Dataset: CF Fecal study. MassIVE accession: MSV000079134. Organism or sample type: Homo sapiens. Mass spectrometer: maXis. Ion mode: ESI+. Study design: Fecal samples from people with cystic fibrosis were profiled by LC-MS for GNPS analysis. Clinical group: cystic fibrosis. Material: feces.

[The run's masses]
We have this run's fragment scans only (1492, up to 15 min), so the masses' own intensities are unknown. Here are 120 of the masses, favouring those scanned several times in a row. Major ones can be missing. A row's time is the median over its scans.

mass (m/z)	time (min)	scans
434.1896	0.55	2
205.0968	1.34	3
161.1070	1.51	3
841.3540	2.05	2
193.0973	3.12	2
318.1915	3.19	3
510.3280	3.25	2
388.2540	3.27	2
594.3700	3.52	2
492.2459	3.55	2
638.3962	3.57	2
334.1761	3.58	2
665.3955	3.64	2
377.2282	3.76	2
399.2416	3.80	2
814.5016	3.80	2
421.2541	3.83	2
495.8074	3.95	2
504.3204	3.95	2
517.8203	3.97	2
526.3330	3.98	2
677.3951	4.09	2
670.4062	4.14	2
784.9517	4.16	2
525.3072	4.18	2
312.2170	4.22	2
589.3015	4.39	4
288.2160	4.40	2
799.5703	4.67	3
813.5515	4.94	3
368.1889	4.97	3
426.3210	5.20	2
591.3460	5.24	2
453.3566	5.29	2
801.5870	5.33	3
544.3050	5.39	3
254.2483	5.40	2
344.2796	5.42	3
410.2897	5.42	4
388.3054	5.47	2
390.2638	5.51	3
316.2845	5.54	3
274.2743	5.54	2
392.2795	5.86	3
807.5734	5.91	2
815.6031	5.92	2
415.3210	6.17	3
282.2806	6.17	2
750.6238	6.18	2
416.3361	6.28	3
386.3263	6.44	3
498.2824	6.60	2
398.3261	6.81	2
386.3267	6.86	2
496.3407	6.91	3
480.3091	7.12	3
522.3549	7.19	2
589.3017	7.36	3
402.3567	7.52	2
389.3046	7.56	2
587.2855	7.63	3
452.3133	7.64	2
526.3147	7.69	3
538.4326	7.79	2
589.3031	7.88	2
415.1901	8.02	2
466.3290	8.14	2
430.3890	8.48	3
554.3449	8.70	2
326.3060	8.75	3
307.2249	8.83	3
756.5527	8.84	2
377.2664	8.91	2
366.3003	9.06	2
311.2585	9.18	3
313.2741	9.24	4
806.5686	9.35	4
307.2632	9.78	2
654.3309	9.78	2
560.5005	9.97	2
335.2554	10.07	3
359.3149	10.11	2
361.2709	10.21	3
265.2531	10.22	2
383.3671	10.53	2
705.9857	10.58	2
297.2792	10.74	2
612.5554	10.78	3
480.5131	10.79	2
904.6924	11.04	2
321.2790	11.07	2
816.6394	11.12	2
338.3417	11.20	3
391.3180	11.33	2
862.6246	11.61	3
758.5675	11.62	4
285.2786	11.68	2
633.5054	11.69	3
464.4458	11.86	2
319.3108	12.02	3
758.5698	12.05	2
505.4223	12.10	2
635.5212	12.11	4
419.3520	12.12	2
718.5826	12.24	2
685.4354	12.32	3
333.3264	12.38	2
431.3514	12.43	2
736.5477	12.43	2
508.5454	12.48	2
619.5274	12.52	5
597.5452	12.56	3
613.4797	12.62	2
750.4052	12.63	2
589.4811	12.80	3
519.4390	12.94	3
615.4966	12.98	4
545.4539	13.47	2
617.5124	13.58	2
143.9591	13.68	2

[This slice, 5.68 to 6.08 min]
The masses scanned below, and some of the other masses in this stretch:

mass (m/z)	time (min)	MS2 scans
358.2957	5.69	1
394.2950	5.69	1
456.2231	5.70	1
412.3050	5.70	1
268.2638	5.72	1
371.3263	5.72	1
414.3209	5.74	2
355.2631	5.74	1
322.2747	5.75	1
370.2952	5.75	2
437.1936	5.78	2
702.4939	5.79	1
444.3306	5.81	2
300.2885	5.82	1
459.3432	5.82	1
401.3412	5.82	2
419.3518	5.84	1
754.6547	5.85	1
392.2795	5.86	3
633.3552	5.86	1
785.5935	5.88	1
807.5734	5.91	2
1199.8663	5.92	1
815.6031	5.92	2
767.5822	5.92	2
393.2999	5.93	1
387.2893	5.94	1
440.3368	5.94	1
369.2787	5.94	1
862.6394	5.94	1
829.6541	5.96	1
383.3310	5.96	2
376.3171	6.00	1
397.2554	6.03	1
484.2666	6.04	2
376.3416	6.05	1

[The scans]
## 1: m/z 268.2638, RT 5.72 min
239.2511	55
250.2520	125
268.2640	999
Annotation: The ion is C17H34NO+. This scan alone may not settle the call.
Assigned peaks: 268.2640: C17H34NO+ precursor; 250.2520: C17H32N+
Candidates for C17H33NO [M+H]+, with the chance of each: CCCCCCCCC1OCN2CC(CC)CCC12: 0.11; CCCCCCCCCCC1OCN2CCCCC12: 0.10; 5-decylazepane-2-carbaldehyde, CCCCCCCCCCC1CCNC(C=O)CC1: 0.05; other: 0.74

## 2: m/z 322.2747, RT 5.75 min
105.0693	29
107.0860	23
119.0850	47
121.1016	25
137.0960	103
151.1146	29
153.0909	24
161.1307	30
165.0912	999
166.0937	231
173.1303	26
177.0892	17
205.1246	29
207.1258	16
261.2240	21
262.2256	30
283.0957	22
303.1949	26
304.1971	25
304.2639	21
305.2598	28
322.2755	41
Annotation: Ranked ion formulas (unconfirmed): C20H36NO2+, score 0.93. Top candidate: [M+H]+ of C20H35NO2. Assuming C20H36NO2+: peaks explained: 165.0912 C10H13O2+, 137.0960 C9H13O+, 119.0850 C9H11+. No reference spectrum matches.

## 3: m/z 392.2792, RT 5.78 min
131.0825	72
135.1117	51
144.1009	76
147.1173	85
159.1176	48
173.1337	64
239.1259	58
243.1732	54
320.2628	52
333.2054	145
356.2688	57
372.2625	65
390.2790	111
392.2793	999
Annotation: The ion is C21H39NNaO4+. Another ion of the same compound would help confirm this.
Assigned peaks: 392.2793: C21H39NNaO4+ precursor; 333.2054: C18H30NaO4+; 243.1732: C15H24NaO+; 159.1176: C12H15+; 147.1173: C11H15+; 144.1009: C7H14NO2+

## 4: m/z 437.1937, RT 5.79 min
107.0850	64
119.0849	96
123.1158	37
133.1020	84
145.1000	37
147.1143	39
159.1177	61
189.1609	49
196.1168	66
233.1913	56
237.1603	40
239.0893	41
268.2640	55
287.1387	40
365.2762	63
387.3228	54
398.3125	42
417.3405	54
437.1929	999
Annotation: Best ion formula, uncertain: C24H30NaO6+.
Assigned peaks: 437.1929: C24H30NaO6+ precursor; 287.1387: C19H20NaO+; 233.1913: C16H25O+; 159.1177: C12H15+; 145.1000: C11H13+; 133.1020: C10H13+; 123.1158: C9H15+; 119.0849: C9H11+; 107.0850: C8H11+

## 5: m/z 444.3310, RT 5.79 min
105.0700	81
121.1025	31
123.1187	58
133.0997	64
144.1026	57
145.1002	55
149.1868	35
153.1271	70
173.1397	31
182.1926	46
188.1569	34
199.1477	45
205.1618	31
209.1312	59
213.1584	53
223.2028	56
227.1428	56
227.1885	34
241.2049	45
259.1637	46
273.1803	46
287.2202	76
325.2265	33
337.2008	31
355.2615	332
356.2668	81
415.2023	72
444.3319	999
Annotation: Small ions: 144.1026 C7H14NO2+, 105.0700 C8H9+. No formula scored well. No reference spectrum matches.

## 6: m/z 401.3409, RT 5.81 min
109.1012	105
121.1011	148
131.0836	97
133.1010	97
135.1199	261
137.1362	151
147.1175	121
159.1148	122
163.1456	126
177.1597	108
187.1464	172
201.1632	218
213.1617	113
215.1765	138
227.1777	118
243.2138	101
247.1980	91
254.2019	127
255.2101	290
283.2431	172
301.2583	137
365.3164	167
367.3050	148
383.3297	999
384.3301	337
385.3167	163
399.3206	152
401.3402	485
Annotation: The ion is C27H45O2+.

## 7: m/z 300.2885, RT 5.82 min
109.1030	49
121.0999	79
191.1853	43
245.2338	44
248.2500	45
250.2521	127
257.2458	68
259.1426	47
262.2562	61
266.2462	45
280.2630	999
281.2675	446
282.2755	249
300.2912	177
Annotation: Ion C18H38NO2+, likely [M+H]+ of C18H37NO2; structure open.

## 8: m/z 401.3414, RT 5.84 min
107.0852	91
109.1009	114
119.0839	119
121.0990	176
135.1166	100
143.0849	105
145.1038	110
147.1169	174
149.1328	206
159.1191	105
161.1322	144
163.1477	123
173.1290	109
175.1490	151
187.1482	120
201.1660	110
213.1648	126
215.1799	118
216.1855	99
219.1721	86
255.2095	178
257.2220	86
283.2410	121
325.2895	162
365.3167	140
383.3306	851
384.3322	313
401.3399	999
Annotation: The ion is C27H45O2+.
Assigned peaks: 401.3399: C27H45O2+ precursor; 383.3306: C27H43O+; 325.2895: C24H37+; 283.2410: C21H31+; 255.2095: C19H27+; 216.1855: C16H24+•; 215.1799: C16H23+; 213.1648: C16H21+; 187.1482: C14H19+; 175.1490: C13H19+; 163.1477: C12H19+; 161.1322: C12H17+; 149.1328: C11H17+; 147.1169: C11H15+; 143.0849: C11H11+; 135.1166: C10H15+; 109.1009: C8H13+; 107.0852: C8H11+

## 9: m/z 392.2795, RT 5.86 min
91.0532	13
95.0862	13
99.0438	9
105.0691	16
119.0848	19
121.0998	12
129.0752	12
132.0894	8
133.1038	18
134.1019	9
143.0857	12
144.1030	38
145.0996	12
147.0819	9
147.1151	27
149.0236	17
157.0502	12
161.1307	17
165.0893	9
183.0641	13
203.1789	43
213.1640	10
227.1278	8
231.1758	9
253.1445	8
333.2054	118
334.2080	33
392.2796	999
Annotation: Best ion formula, uncertain: C23H38NO4+.
Assigned peaks: 392.2796: C23H38NO4+ precursor; 333.2054: C20H29O4+; 253.1445: C14H21O4+; 231.1758: C16H23O+; 227.1278: C12H19O4+; 213.1640: C16H21+; 203.1789: C15H23+; 183.0641: C9H11O4+; 157.0502: C7H9O4+; 149.0236: C8H5O3+; 143.0857: C11H11+; 121.0998: C9H13+; 119.0848: C9H11+; 105.0691: C8H9+; 99.0438: C5H7O2+; 95.0862: C7H11+; 91.0532: C7H7+

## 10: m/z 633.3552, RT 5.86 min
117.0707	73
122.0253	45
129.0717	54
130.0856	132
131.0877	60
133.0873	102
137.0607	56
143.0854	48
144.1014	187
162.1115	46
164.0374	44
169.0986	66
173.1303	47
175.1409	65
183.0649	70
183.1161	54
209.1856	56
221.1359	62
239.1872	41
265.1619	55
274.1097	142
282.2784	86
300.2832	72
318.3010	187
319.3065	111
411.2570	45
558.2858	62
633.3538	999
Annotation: Small ions: 143.0854 C11H11+, 137.0607 C8H9O2+, 117.0707 C9H9+. No formula scored well. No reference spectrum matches.

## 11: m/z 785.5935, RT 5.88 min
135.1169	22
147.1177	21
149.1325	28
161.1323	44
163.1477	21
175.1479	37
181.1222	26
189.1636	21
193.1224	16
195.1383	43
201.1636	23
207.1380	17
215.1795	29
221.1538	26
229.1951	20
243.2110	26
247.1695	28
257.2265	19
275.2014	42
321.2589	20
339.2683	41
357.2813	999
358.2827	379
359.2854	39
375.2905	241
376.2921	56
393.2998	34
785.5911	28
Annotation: The ion is C48H81O8+.

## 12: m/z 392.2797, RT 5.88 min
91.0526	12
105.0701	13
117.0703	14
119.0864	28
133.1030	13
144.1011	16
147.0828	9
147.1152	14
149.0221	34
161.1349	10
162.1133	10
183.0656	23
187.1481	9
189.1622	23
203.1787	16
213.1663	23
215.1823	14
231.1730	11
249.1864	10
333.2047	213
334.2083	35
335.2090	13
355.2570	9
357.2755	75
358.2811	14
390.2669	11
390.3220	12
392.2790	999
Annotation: The ion is C23H38NO4+.
Assigned peaks: 392.2790: C23H38NO4+ precursor; 333.2047: C20H29O4+; 249.1864: C16H25O2+; 231.1730: C16H23O+; 203.1787: C15H23+; 189.1622: C14H21+; 187.1481: C14H19+; 183.0656: C9H11O4+; 162.1133: C7H16NO3+; 149.0221: C8H5O3+; 144.1011: C7H14NO2+; 119.0864: C9H11+; 117.0703: C9H9+; 105.0701: C8H9+

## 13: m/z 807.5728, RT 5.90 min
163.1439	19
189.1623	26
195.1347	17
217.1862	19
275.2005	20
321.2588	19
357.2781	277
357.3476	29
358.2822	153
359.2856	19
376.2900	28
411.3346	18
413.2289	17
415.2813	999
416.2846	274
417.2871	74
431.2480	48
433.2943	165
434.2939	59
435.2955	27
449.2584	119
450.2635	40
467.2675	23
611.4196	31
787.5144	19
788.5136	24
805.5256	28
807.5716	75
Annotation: The ion is C48H80NaO8+.

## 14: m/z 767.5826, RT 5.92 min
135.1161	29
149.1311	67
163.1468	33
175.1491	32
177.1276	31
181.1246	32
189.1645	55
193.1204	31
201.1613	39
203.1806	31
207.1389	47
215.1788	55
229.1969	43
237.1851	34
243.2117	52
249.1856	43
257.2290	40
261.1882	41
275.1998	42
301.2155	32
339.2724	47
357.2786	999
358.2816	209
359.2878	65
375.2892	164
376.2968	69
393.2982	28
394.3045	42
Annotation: Ion C48H79O7+, likely [M+H]+ of C48H78O7; structure open. Likely class: Steroids and steroid derivatives.
Assigned peaks: 375.2892: C24H39O3+; 357.2786: C24H37O2+; 275.1998: C18H27O2+; 249.1856: C16H25O2+; 243.2117: C18H27+; 215.1788: C16H23+; 207.1389: C13H19O2+; 189.1645: C14H21+; 149.1311: C11H17+
Candidates for C48H78O7 [M+H]+, with the chance of each: CC(CCC(=O)OC1CCC2(C)C(C1)CC(O)C1C2CCC2(C)C(C(C)CCC(=O)O)CCC12)C1CCC2C3C(O)CC4CC(O)CCC4(C)C3CCC12C: 0.12; CC(CCC(=O)OC1CCC2(C)C(CCC3C2CC(O)C2(C)C(C(C)CCC(=O)O)CCC32)C1)C1CCC2C3CCC4CC(O)CCC4(C)C3CC(O)C12C: 0.08; CC(CCC(=O)O)C1CCC2C3C(O)CC4CC(OC(=O)CCC(C)C5CCC6C7CCC8CC(O)CCC8(C)C7CC(O)C56C)CCC4(C)C3CCC12C: 0.03; CC(CCC(=O)OC1CCC2(C)C(C1)CC(O)C1C2CCC2(C)C(C(C)CCC(=O)O)CCC12)C1CCC2C3CC(O)C4CC(O)CCC4(C)C3CCC12C: 0.03; CC(CCC(=O)OC1CC2CC(O)CCC2(C)C2CCC3(C)C(C(C)CCC(=O)O)CCC3C12)C1CCC2C3C(O)CC4CC(O)CCC4(C)C3CCC12C: 0.03; other: 0.71

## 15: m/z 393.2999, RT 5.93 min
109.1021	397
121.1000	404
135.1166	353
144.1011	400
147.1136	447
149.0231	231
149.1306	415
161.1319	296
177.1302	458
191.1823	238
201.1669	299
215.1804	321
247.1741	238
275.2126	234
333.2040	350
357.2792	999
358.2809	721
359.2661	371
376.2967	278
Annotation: The ion is C24H41O4+.

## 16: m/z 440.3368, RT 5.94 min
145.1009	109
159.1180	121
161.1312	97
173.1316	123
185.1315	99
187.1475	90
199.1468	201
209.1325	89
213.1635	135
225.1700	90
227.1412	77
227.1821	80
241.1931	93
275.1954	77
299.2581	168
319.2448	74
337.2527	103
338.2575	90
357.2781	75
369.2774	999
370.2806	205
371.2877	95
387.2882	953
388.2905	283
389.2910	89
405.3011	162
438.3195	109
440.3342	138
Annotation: [M+NH4]+ of C25H42O5; probably Cholic Acid, Methyl Ester, COC(=O)CCC(C)C1CCC2C3C(O)CC4CC(O)CCC4(C)C3CC(O)C12C or a near isomer.
Assigned peaks: 440.3342: C25H46NO5+ precursor; 405.3011: C25H41O4+; 387.2882: C25H39O3+; 369.2774: C25H37O2+; 357.2781: C24H37O2+; 337.2527: C24H33O+; 299.2581: C18H35O3+; 241.1931: C18H25+; 227.1412: C16H19O+; 213.1635: C16H21+; 209.1325: C16H17+; 199.1468: C15H19+; 187.1475: C14H19+; 185.1315: C14H17+; 173.1316: C13H17+; 161.1312: C12H17+; 145.1009: C11H13+
Candidates for C25H42O5 [M+NH4]+, with the chance of each: Cholic Acid, Methyl Ester, COC(=O)CCC(C)C1CCC2C3C(O)CC4CC(O)CCC4(C)C3CC(O)C12C: 0.06; COC(=O)CCC(C)C1CC(O)C2C3C(O)CC4CC(O)CCC4(C)C3CCC12C: 0.04; other: 0.90

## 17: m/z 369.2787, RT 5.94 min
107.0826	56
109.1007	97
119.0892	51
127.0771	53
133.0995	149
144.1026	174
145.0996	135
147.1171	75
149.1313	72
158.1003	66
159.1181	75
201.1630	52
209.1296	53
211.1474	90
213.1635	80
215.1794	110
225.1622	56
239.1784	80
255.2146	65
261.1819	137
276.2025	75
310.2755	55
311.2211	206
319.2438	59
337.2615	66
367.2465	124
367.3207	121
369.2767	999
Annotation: Best ion formula, uncertain: C25H37O2+.

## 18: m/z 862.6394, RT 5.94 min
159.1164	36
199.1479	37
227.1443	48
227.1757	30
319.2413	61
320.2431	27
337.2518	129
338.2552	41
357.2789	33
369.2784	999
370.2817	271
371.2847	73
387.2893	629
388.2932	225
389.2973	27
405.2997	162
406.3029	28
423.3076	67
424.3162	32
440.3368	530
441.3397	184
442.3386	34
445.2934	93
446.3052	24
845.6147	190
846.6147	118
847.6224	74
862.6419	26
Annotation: Appears at about the same time as scan 16, and the two masses fit one molecule, C25H42O5, as [M+NH4]+ there and [2M+NH4]+ here. That would make the ion C50H88NO10+.
Assigned peaks: 862.6419: C50H88NO10+ precursor; 846.6147: C50H86O10+•; 845.6147: C50H85O10+; 445.2934: C27H41O5+; 440.3368: C25H46NO5+; 423.3076: C25H43O5+; 405.2997: C25H41O4+; 387.2893: C25H39O3+; 369.2784: C25H37O2+; 337.2518: C24H33O+; 319.2413: C24H31+; 227.1443: C16H19O+

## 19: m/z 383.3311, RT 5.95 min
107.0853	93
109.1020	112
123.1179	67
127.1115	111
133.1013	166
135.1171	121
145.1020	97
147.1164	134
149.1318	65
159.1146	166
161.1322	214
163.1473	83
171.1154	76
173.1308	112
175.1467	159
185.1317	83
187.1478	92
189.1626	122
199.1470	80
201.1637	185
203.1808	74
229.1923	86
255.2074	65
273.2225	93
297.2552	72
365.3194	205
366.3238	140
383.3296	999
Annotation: The ion is C27H43O+.
Assigned peaks: 383.3296: C27H43O+ precursor; 365.3194: C27H41+; 297.2552: C22H33+; 273.2225: C19H29O+; 201.1637: C15H21+; 199.1470: C15H19+; 189.1626: C14H21+; 187.1478: C14H19+; 185.1317: C14H17+; 175.1467: C13H19+; 171.1154: C13H15+; 163.1473: C12H19+; 161.1322: C12H17+; 149.1318: C11H17+; 147.1164: C11H15+; 145.1020: C11H13+; 135.1171: C10H15+; 133.1013: C10H13+; 127.1115: C8H15O+; 123.1179: C9H15+; 109.1020: C8H13+; 107.0853: C8H11+

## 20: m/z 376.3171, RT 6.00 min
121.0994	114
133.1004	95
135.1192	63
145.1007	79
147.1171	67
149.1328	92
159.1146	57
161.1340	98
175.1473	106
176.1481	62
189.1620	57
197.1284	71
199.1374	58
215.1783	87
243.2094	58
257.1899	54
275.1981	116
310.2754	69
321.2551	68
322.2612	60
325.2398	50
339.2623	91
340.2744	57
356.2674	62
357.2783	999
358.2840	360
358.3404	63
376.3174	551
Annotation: Small ions: 149.1328 C11H17+, 147.1171 C11H15+, 145.1007 C11H13+. No formula scored well. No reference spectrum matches.

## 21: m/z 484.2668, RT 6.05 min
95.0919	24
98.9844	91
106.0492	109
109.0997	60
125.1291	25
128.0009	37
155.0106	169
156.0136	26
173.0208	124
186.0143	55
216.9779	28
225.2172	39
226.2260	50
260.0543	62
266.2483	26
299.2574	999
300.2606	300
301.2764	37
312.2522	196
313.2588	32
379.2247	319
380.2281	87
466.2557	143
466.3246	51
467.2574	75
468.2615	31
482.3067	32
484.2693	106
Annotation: A weak lead: LPS 15:0, C21H42NO9P, [M+H]+.
Assigned peaks: 484.2693: C21H43NO9P+ precursor; 466.2557: C21H41NO8P+; 379.2247: C18H36O6P+; 312.2522: C18H34NO3+; 299.2574: C18H35O3+; 173.0208: C3H10O6P+; 155.0106: C3H8O5P+; 106.0492: C3H8NO3+; 98.9844: H4O4P+

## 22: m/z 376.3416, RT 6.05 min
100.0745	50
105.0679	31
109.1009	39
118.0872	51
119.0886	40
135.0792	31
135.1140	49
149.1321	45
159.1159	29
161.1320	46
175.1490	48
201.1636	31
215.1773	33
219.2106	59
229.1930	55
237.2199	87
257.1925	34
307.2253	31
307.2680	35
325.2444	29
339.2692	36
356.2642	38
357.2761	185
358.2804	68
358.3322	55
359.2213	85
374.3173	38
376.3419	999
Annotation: Neutral losses: H2O to 358.3322. Small ions: 161.1320 C12H17+, 149.1321 C11H17+, 118.0872 C5H12NO2+, 109.1009 C8H13+. No formula scored well. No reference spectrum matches.

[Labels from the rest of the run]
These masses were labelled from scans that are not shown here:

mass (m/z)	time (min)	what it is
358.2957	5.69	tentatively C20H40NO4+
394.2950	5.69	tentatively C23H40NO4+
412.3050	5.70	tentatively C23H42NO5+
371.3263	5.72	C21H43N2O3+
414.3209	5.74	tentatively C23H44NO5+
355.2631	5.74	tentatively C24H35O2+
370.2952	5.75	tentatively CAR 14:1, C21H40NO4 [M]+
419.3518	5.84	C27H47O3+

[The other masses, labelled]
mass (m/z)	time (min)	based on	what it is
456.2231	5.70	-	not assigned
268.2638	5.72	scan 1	probably C17H34NO+
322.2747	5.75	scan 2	not assigned
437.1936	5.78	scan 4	tentatively C24H30NaO6+
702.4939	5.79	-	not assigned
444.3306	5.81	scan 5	not assigned
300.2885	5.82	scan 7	probably C18H37NO2 [M+H]+
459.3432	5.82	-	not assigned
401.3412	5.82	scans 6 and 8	probably C27H45O2+
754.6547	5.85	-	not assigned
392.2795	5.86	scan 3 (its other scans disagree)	probably C21H39NNaO4+
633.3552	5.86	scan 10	not assigned
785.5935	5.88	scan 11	probably C48H81O8+
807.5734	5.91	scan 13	C48H80NaO8+
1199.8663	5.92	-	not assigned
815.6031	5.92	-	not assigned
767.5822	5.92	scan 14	probably C48H78O7 [M+H]+
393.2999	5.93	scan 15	probably C24H41O4+
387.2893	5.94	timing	probably [M+H-2H2O]+ of the molecule that gives 440.3368 (likely Cholic Acid, Methyl Ester or an isomer)
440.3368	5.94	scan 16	likely Cholic Acid, Methyl Ester or an isomer, C25H42O5 [M+NH4]+
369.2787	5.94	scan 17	tentatively C25H37O2+
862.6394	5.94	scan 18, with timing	probably [2M+NH4]+ of the molecule that gives 440.3368 (likely Cholic Acid, Methyl Ester or an isomer)
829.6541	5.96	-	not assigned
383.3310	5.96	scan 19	C27H43O+
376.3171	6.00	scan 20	not assigned
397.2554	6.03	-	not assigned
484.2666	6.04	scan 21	tentatively LPS 15:0, C21H42NO9P [M+H]+
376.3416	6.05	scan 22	not assigned

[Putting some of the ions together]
- At 5.94 min, 3 masses probably come from one molecule, likely Cholic Acid, Methyl Ester or an isomer (C25H42O5): 440.3368 [M+NH4]+, 387.2893 [M+H-2H2O]+ and 862.6394 [2M+NH4]+.